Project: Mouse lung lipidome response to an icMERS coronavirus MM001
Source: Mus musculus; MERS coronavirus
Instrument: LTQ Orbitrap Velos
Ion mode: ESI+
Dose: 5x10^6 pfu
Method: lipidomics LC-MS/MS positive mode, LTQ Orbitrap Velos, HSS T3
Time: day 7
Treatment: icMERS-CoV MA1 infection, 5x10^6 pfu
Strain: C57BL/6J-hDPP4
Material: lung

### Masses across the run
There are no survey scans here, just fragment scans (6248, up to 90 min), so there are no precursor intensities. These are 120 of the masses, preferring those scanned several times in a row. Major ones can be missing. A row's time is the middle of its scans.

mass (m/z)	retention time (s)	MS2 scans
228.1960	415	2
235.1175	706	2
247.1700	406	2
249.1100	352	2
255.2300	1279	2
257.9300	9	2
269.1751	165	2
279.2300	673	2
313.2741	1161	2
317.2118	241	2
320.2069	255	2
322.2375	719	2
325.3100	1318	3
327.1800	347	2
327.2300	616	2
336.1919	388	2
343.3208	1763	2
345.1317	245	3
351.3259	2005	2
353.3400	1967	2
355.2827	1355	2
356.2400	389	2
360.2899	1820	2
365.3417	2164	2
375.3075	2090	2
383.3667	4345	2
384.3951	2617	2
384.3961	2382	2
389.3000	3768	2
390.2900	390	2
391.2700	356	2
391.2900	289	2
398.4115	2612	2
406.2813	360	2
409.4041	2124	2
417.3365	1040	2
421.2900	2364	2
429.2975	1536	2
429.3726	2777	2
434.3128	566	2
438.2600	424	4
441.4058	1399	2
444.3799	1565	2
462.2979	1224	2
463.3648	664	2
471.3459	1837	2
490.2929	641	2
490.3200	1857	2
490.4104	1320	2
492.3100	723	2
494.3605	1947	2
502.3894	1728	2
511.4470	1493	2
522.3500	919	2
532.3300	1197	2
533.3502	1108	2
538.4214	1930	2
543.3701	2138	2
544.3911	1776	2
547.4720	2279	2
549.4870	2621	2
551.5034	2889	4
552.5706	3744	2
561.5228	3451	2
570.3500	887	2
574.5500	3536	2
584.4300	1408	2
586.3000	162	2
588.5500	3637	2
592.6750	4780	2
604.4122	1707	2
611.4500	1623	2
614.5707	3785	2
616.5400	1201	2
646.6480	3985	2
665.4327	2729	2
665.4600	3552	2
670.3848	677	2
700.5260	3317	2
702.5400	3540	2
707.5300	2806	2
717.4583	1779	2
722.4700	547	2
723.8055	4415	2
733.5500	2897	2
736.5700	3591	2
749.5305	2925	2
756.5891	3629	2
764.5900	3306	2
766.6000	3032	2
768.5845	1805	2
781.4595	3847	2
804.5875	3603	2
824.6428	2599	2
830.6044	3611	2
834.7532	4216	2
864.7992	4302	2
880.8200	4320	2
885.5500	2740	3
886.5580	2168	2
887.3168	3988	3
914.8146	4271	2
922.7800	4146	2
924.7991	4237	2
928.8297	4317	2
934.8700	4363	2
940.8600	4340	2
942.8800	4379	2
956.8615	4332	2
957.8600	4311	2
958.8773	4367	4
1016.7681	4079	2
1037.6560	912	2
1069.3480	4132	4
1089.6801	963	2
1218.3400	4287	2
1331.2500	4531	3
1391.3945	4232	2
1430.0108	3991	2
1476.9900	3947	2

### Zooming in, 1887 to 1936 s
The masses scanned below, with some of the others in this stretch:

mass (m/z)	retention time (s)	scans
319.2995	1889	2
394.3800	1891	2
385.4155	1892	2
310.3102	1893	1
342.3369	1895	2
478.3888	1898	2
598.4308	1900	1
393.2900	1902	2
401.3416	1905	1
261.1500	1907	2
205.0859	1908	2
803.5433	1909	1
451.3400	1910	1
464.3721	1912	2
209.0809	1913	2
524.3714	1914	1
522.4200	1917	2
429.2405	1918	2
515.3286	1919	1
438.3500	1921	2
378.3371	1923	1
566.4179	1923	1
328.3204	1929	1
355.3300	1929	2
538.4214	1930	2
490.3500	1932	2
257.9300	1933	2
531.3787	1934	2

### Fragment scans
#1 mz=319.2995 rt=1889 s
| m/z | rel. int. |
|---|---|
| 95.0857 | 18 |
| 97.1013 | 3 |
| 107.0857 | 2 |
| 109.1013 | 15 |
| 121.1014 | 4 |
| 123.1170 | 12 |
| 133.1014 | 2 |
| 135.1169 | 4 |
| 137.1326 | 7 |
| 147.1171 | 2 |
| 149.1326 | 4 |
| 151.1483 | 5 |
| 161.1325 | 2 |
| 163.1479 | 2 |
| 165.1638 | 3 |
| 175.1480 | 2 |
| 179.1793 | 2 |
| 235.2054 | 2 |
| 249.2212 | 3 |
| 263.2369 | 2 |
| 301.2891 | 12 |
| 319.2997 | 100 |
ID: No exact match. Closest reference: FA 18:2 ([M+H-H2O]+ 263.2369), shifted by +56.0626 (+C4H8). (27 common, 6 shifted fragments) That gives C22H39O+. Probably C4H8 more (longer chain); the site is not known. Treat the relationship as a lead only.
Peak formulas, by exact mass: 95.0857 = C7H11+; 97.1013 = C7H13+; 107.0857 = C8H11+; 109.1013 = C8H13+; 121.1014 = C9H13+ (C13H26O lost); 123.1170 = C9H15+ (C13H24O lost); 133.1014 = C10H13+ (C12H26O lost); 135.1169 = C10H15+ (C12H24O lost); 137.1326 = C10H17+ (C12H22O lost); 147.1171 = C11H15+ (C11H24O lost); 149.1326 = C11H17+ (C11H22O lost); 151.1483 = C11H19+ (C11H20O lost); 161.1325 = C12H17+ (C10H22O lost); 163.1479 = C12H19+ (C10H20O lost); 165.1638 = C12H21+ (C10H18O lost); 175.1480 = C13H19+ (C9H20O lost); 179.1793 = C13H23+ (C9H16O lost); 235.2054 = C16H27O+ (C6H12 lost); 263.2369 = C18H31O+ (C4H8 lost); 301.2891 = C22H37+ (H2O lost); 319.2997 = C22H39O+ (precursor)

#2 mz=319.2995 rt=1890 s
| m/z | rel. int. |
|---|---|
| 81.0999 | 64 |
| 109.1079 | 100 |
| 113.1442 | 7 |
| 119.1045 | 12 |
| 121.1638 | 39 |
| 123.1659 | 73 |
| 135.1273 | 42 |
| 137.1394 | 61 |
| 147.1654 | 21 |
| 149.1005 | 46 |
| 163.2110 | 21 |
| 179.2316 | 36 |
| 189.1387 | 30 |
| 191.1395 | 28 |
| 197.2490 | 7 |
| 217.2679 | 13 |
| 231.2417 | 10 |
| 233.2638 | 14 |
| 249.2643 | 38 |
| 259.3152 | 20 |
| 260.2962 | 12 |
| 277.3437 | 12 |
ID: Ion formula C22H39O+; adduct and structure open. This scan alone may not settle the call. Some main peaks are unassigned, so the spectrum may be mixed.

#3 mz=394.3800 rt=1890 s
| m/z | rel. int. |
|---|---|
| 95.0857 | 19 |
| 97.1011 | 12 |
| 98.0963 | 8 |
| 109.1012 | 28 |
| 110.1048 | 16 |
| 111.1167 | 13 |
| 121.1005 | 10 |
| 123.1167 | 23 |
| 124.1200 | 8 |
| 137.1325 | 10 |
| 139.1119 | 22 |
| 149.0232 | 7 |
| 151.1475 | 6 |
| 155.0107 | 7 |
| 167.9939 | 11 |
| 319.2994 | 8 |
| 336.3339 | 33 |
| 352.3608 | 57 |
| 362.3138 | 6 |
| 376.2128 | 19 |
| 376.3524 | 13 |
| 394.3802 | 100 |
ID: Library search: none. No confident formula. Low-mass fragments fit 137.1325 C10H17+, 123.1167 C9H15+, 111.1167 C8H15+, 109.1012 C8H13+, 98.0963 C6H12N+, 97.1011 C7H13+, 95.0857 C7H11+.

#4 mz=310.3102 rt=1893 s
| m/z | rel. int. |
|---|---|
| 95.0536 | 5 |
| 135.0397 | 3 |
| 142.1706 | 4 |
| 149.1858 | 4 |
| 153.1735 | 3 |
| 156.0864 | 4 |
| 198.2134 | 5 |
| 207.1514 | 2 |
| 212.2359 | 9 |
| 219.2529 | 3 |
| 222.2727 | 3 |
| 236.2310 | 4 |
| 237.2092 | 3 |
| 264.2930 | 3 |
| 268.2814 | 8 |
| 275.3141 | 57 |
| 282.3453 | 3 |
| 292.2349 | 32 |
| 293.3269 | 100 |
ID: Best ion formula, uncertain: C20H40NO+. Some main peaks are unassigned, so the spectrum may be mixed.

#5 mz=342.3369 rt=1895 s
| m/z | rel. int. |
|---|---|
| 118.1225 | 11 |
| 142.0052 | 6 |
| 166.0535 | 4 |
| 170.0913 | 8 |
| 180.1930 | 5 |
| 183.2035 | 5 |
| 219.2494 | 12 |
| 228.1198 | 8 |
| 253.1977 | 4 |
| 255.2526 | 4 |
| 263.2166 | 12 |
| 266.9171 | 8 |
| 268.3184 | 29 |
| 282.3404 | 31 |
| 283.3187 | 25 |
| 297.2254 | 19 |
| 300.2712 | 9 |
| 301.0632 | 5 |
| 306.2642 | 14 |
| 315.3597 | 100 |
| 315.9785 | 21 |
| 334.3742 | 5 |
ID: Ion formula C21H44NO2+; adduct and structure open. This scan alone may not settle the call. Some main peaks are unassigned, so the spectrum may be mixed.

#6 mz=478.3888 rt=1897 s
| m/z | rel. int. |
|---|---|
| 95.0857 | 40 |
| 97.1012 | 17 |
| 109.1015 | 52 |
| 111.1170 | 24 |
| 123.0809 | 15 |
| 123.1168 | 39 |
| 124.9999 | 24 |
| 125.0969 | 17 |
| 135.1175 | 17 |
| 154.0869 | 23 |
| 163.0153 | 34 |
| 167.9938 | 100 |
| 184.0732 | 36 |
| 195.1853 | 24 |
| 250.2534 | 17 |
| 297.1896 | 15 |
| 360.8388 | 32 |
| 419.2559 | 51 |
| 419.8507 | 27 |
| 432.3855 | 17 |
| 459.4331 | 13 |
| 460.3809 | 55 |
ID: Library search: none. No confident formula. Neutral losses: H2O to 460.3809, CH2O2 to 432.3855. Low-mass fragments fit 135.1175 C10H15+, 125.0969 C8H13O+, 123.1168 C9H15+, 111.1170 C8H15+, 109.1015 C8H13+, 97.1012 C7H13+, 95.0857 C7H11+.

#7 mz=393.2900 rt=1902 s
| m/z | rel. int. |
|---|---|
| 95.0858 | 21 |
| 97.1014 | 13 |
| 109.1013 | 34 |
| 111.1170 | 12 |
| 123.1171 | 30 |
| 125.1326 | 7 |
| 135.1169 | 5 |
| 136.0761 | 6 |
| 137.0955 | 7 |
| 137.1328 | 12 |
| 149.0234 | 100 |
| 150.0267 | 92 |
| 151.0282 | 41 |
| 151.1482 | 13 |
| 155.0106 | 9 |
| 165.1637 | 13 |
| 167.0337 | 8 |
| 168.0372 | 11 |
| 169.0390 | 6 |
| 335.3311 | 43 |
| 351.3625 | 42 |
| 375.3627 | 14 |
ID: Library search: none. No confident formula. Low-mass fragments fit 165.1637 C12H21+, 151.1482 C11H19+, 137.1328 C10H17+, 135.1169 C10H15+, 125.1326 C9H17+, 123.1171 C9H15+, 111.1170 C8H15+, 109.1013 C8H13+, 97.1014 C7H13+, 95.0858 C7H11+.

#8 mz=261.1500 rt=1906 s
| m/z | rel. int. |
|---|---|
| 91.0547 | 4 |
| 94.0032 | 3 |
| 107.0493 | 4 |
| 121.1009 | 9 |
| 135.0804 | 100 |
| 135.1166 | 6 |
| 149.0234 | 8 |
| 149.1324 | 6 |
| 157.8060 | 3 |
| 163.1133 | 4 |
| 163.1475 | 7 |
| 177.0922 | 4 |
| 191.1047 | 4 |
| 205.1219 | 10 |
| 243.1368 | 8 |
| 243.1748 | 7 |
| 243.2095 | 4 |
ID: Ion formula C16H21O3+; adduct and structure open. (p = 0.99).
Peak formulas, by exact mass: 107.0493 = C7H7O+ (C9H14O2 lost); 121.1009 = C9H13+ (C7H8O3 lost); 135.0804 = C9H11O+ (C7H10O2 lost); 135.1166 = C10H15+ (C6H6O3 lost); 149.0234 = C8H5O3+ (C8H16 lost); 149.1324 = C11H17+ (C5H4O3 lost); 163.1475 = C12H19+ (C4H2O3 lost); 177.0922 = C11H13O2+ (C5H8O lost); 205.1219 = C13H17O2+ (C3H4O lost); 243.1368 = C16H19O2+ (H2O lost)

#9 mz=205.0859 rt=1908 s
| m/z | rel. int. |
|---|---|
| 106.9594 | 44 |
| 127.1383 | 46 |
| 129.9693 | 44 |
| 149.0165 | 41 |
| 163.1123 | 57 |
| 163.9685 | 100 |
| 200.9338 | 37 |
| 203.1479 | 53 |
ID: Best ion formula, uncertain: C12H13O3+. Possibly formed in the source.

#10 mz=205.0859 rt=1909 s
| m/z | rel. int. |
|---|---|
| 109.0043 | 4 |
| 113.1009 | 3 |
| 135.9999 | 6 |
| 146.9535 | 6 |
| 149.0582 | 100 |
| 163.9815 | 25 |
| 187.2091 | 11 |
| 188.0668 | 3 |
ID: Ion formula C12H13O3+; adduct and structure open. Possibly formed in the source. Some main peaks are unassigned, so the spectrum may be mixed.

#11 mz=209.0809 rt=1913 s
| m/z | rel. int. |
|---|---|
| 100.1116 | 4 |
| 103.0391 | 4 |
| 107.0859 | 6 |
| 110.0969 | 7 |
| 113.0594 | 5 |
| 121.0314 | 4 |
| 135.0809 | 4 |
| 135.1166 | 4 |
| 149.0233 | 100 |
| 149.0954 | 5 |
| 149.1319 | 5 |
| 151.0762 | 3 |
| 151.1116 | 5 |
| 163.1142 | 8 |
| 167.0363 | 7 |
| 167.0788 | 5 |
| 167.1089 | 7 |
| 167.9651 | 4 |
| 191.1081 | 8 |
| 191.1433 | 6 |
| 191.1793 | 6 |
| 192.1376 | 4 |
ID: Best ion formula, uncertain: C11H13O4+. (p = 0.54).
Peak formulas, by exact mass: 107.0859 = C8H11+ (C3H2O4 lost); 113.0594 = C6H9O2+ (C5H4O2 lost); 135.0809 = C9H11O+ (C2H2O3 lost); 149.0233 = C8H5O3+ (C3H8O lost)

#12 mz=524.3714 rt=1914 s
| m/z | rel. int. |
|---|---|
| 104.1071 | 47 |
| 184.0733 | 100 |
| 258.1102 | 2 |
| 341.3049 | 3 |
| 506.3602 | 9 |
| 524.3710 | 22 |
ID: [M+H]+ of LPC 18:0, C26H54NO7P (rule-based lipid annotation).
Peak formulas, by exact mass: 104.1071 = C5H14NO+; 184.0733 = C5H15NO4P+; 506.3602 = C26H53NO6P+ (H2O lost); 524.3710 = C26H55NO7P+ (precursor)

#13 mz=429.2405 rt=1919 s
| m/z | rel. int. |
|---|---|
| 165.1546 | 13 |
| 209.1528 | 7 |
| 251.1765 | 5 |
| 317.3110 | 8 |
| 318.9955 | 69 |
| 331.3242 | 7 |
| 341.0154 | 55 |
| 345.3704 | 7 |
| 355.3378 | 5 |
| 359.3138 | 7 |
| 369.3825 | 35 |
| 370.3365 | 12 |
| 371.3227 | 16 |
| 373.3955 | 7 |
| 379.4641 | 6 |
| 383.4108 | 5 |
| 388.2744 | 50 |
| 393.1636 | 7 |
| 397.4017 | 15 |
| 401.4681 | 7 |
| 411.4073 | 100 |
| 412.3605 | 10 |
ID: Reads as siloxane background ion. This scan alone may not settle the call. (p = 0.93)

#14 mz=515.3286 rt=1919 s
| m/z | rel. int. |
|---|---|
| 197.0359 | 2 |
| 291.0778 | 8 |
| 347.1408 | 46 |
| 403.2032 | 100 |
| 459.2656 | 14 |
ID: C31H48O4P+; most likely C31H47O4P as [M+H]+. No structure assigned. (p = 0.85).
Peak formulas, by exact mass: 291.0778 = C15H16O4P+; 347.1408 = C19H24O4P+ (C12H24 lost); 403.2032 = C23H32O4P+ (C8H16 lost); 459.2656 = C27H40O4P+ (C4H8 lost)

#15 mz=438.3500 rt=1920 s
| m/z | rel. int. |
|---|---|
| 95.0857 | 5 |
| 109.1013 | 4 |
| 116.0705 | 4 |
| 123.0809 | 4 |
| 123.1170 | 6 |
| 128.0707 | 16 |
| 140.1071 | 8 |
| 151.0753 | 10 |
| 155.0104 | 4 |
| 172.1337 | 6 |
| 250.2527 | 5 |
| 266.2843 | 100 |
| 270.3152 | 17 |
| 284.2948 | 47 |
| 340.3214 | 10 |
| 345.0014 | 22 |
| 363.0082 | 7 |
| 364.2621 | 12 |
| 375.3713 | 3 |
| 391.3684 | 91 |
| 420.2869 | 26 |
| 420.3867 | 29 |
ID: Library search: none. No confident formula. Low-mass fragments fit 123.1170 C9H15+, 95.0857 C7H11+.

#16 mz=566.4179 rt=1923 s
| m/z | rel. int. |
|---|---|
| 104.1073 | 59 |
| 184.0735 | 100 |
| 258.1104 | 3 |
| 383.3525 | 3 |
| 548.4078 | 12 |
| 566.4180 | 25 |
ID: Level 3: LPC 21:0 | C29H60NO7P | [M+H]+. Branching and the place of the chain on the backbone are not determined.
Peak formulas, by exact mass: 104.1073 = C5H14NO+; 184.0735 = C5H15NO4P+; 548.4078 = C29H59NO6P+ (H2O lost); 566.4180 = C29H61NO7P+ (precursor)

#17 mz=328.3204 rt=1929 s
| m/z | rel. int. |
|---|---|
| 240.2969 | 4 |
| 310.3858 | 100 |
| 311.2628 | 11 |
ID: Ion formula C20H42NO2+; adduct and structure open. Some main peaks are unassigned, so the spectrum may be mixed.

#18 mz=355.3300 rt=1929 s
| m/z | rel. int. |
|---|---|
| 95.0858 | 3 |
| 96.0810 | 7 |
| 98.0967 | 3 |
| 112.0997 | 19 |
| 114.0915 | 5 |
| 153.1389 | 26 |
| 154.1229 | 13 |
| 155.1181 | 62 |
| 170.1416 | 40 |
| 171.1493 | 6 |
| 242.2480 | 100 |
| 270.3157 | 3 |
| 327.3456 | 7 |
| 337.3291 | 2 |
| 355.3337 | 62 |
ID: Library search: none. Formula candidates: C21H43N2O2+ 0.19. Low-mass fragments fit 153.1389 C9H17N2+, 96.0810 C6H10N+.

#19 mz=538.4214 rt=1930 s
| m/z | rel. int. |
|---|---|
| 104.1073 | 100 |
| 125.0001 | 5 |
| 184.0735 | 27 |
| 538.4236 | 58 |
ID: Ion formula C28H61NO6P+; adduct and structure open. (p = 1.00).
Peak formulas, by exact mass: 104.1073 = C5H14NO+; 125.0001 = C2H6O4P+; 184.0735 = C5H15NO4P+; 538.4236 = C28H61NO6P+ (precursor)

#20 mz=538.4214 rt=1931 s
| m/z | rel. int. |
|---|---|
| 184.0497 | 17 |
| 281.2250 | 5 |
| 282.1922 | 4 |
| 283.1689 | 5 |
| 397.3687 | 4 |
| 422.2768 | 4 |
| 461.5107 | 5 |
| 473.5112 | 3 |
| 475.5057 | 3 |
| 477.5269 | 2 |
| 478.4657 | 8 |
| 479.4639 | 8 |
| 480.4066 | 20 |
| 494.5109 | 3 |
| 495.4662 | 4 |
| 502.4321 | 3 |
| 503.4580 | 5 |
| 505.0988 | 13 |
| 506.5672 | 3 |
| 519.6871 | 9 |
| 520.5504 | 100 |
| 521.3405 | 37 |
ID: Ion formula C28H61NO6P+; adduct and structure open. This scan alone may not settle the call.

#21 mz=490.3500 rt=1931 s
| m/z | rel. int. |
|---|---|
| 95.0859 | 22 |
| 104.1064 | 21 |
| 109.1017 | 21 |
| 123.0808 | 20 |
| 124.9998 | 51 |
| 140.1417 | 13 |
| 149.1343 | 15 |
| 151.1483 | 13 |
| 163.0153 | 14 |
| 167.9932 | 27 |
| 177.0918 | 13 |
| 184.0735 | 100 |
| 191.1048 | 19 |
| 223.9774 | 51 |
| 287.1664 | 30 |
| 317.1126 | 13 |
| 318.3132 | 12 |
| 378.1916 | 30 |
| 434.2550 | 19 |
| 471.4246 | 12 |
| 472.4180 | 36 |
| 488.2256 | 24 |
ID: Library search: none. No confident formula. Low-mass fragments fit 151.1483 C11H19+, 109.1017 C8H13+, 104.1064 C5H14NO+, 95.0859 C7H11+. Often a marker: 104.1064 (choline); isomers are possible.

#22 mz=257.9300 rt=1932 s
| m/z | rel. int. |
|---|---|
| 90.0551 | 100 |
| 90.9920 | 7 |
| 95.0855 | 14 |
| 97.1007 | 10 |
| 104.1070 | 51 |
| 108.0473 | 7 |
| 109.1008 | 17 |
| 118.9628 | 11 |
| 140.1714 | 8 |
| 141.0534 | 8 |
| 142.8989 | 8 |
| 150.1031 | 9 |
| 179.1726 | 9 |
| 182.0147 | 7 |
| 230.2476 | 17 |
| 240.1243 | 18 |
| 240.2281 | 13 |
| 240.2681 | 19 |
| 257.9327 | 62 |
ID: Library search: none. No confident formula.

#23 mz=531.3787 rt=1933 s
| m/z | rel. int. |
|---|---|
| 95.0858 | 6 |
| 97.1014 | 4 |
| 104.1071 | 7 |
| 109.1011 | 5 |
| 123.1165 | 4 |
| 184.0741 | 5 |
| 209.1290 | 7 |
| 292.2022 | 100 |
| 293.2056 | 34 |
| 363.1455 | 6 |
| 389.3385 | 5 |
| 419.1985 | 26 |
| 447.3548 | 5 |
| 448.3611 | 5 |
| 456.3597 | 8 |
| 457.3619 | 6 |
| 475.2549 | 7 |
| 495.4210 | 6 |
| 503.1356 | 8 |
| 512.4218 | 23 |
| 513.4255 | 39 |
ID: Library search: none. No confident formula. Low-mass fragments fit 104.1071 C5H14NO+, 95.0858 C7H11+.

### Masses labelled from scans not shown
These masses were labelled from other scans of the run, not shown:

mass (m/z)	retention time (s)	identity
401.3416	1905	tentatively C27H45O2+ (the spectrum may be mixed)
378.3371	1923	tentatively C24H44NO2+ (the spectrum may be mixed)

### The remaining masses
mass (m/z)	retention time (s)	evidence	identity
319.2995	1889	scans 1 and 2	C22H39O+
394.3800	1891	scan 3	no label
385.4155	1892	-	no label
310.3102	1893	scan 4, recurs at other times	tentatively C20H40NO+ (the spectrum may be mixed) (perhaps background, or a peak's tail)
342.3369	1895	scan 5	probably C21H44NO2+ (the spectrum may be mixed)
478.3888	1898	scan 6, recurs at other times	no label (perhaps background, or a peak's tail)
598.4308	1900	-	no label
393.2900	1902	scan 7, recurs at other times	no label (perhaps background, or a peak's tail)
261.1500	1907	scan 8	C16H21O3+
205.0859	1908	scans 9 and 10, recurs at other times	tentatively C12H13O3+ (perhaps background, or a peak's tail)
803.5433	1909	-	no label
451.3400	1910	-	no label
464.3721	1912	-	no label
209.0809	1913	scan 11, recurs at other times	tentatively C11H13O4+ (perhaps background, or a peak's tail)
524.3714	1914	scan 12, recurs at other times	LPC 18:0, C26H54NO7P [M+H]+ (perhaps background, or a peak's tail)
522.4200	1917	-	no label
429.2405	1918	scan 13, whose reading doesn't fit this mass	no label
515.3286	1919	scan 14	probably C31H47O4P [M+H]+
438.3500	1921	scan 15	no label
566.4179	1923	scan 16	LPC 21:0, C29H60NO7P [M+H]+
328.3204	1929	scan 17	probably C20H42NO2+ (the spectrum may be mixed)
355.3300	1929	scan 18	no label
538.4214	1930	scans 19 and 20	C28H61NO6P+
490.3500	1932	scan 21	no label
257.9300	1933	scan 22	no label
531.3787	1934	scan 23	no label